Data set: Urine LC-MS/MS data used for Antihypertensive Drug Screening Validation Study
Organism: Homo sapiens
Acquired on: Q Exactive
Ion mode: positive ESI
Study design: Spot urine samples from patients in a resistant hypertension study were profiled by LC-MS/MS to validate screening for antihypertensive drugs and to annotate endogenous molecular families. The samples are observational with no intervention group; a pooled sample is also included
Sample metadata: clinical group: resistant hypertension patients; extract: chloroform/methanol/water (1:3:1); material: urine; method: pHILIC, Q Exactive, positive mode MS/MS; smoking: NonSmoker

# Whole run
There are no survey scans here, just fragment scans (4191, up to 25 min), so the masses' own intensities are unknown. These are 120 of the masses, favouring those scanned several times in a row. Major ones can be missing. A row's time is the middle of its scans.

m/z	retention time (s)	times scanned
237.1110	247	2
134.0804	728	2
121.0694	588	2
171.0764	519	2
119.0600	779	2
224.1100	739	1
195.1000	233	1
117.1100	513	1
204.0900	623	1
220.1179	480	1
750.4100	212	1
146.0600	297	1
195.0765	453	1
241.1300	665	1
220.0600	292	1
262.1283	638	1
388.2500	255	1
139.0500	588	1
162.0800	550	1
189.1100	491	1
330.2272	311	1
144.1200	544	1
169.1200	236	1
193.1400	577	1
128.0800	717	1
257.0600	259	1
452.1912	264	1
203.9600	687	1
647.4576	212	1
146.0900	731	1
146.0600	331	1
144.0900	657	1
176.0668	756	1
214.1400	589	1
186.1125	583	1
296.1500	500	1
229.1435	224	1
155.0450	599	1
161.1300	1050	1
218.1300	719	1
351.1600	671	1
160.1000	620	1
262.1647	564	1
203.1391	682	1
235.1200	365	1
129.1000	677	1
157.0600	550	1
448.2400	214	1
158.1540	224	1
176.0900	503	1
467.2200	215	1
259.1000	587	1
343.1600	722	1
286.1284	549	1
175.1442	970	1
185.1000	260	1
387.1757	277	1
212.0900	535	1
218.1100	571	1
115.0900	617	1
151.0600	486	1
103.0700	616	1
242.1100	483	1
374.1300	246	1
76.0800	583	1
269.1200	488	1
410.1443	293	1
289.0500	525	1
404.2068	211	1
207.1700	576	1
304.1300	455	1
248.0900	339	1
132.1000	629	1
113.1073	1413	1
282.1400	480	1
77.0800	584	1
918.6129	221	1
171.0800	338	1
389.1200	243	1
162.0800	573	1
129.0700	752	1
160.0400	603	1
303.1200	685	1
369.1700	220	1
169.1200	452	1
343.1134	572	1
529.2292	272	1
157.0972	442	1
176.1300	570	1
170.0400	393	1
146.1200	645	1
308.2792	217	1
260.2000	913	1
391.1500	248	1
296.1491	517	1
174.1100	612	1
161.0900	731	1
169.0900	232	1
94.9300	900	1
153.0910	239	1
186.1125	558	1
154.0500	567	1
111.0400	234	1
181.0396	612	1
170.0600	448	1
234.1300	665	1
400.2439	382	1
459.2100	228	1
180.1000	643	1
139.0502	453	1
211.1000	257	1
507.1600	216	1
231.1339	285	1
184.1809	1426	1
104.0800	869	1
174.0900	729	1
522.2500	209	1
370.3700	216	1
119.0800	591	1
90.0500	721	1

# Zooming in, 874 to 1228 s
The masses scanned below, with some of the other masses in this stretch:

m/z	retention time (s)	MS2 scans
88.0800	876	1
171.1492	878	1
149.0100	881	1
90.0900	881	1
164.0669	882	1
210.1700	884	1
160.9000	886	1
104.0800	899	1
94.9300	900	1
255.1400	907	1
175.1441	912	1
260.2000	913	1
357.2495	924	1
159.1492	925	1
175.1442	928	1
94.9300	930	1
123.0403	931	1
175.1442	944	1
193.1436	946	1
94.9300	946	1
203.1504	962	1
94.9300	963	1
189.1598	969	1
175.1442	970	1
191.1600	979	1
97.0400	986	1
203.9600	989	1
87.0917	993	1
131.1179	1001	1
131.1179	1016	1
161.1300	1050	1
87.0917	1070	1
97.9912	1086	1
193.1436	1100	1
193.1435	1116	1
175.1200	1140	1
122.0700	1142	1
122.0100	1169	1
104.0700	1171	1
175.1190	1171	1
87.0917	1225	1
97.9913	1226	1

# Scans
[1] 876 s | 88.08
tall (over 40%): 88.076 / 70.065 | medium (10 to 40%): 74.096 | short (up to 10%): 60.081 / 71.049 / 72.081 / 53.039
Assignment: No confident match or formula.

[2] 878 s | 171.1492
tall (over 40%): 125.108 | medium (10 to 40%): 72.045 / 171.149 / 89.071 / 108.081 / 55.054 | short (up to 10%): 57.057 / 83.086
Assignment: Fragments with one fitting formula: 125.108 C7H13N2+, 89.071 C3H9N2O+, 83.086 C6H11+, 72.045 C3H6NO+, 55.054 C4H7+.

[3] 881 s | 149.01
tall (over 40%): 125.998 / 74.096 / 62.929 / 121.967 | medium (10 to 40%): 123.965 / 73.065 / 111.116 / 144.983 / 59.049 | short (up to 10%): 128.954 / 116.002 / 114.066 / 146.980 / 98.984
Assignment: Unknown.

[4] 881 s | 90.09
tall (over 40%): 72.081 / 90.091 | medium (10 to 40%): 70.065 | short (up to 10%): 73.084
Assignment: Fragments with one fitting formula: 72.081 C4H10N+.

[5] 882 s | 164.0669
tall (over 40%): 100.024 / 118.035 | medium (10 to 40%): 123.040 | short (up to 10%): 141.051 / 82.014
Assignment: Probably not a sample metabolite as such: magnesium adduct ion, MgC6H10N3O+.

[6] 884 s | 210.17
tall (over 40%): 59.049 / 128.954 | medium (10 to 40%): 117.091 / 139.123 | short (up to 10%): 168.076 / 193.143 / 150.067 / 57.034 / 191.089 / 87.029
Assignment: Fragments with one fitting formula: 139.123 C8H15N2+.

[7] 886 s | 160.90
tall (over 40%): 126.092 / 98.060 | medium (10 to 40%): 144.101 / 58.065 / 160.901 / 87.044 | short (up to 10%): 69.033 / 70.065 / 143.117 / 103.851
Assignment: No confident match or formula.

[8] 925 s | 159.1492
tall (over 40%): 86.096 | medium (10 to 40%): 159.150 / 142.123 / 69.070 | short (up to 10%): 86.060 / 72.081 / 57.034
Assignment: Level 2: C3:0 Cadaverine | C8H18N2O | [M+H]+ | C(CN)CCCNC(=O)CC.
Peak assignments: 159.150 C8H19N2O+ precursor; 142.123 C8H16NO+ loss of NH3; 86.096 C5H12N+ (*CCCCCN); 86.060 C4H8NO+ (*CNC(=O)CC); 69.070 C5H9+ loss of C3H10N2O; 57.034 C3H5O+

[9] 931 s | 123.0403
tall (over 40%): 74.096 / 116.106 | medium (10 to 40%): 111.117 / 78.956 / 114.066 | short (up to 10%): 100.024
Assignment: No confident match or formula.

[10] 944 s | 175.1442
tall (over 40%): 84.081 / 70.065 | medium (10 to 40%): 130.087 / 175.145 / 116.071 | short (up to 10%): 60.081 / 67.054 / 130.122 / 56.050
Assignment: Level 3: C8H18N2O2 | [M+H]+ | N6,N6-Dimethyllysine or isomer | CN(C)CCCCC(N)C(=O)O.
Peak assignments: 175.145 C8H19N2O2+ precursor; 130.122 C7H16NO+ loss of CH3NO; 130.087 C6H12NO2+ loss of C2H7N; 84.081 C5H10N+ loss of C3H9NO2; 67.054 C5H7+; 56.050 C3H6N+

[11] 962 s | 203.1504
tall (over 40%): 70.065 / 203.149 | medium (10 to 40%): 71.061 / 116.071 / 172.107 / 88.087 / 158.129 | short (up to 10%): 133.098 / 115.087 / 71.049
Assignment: C8H18N4O2, seen as [M+H]+. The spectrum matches Symmetric dimethylarginine, OC(=O)C(N)CCCNC(=NC)NC (MSI level 2).
Peak assignments: 203.149 C8H19N4O2+ precursor; 172.107 C7H14N3O2+ loss of CH5N; 158.129 C7H16N3O+ loss of CH3NO; 133.098 C5H13N2O2+ (*NCCCC(N)C(=O)O); 116.071 C5H10NO2+ (*CCCC(N)C(=O)O); 115.087 C5H11N2O+ loss of C3H8N2O; 88.087 C3H10N3+; 71.061 C3H7N2+; 70.065 C4H8N+

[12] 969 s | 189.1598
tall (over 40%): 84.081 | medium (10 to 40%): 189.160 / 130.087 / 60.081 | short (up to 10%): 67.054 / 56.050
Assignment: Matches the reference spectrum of Nepsilon,nepsilon,nepsilon-trimethyllysine. Formula C9H20N2O2, ion [M+H]+, structure C[N+](C)(C)CCCCC(N)C(=O)[O-].
Peak assignments: 189.160 C9H21N2O2+ precursor; 130.087 C6H12NO2+ loss of C3H9N; 84.081 C5H10N+; 67.054 C5H7+; 60.081 C3H10N+ protonated trimethylamine; 56.050 C3H6N+

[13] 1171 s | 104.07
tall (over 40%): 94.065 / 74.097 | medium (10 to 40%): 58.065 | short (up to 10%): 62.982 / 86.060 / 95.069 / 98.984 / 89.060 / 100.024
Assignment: Fragments with one fitting formula: 86.060 C4H8NO+, 58.065 C3H8N+.

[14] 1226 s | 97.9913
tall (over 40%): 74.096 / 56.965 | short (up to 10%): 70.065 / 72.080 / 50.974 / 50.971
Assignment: No annotation.

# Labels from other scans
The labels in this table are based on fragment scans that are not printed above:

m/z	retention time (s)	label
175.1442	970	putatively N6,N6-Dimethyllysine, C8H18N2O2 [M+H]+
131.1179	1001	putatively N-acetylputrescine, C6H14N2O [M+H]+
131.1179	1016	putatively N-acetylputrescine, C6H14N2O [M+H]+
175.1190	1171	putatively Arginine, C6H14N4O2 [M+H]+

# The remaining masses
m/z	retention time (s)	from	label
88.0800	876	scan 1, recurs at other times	unknown (perhaps background, or a peak's tail)
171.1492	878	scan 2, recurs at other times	unknown (perhaps background, or a peak's tail)
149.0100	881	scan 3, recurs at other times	unknown (perhaps background, or a peak's tail)
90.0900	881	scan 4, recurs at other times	unknown (perhaps background, or a peak's tail)
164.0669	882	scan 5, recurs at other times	probably a magnesium adduct ion (perhaps background, or a peak's tail)
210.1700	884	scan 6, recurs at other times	unknown (perhaps background, or a peak's tail)
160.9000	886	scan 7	unknown
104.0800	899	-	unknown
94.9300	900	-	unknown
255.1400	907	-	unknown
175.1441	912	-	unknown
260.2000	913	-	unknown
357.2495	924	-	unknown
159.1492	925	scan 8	putatively C3:0 Cadaverine, C8H18N2O [M+H]+
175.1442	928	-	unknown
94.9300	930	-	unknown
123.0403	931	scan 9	unknown
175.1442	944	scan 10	tentatively N6,N6-Dimethyllysine or an isomer, C8H18N2O2 [M+H]+
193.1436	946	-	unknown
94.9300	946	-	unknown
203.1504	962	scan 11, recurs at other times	putatively Symmetric dimethylarginine, C8H18N4O2 [M+H]+ (perhaps background, or a peak's tail)
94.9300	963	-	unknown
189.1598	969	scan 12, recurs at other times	putatively Nepsilon,nepsilon,nepsilon-trimethyllysine, C9H20N2O2 [M+H]+ (perhaps background, or a peak's tail)
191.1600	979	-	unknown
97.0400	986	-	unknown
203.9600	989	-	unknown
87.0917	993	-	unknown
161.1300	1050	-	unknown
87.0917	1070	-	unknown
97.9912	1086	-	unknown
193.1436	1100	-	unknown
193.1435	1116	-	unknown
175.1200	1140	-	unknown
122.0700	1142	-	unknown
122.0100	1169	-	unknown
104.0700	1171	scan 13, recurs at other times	unknown (perhaps background, or a peak's tail)
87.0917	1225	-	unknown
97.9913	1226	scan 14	unknown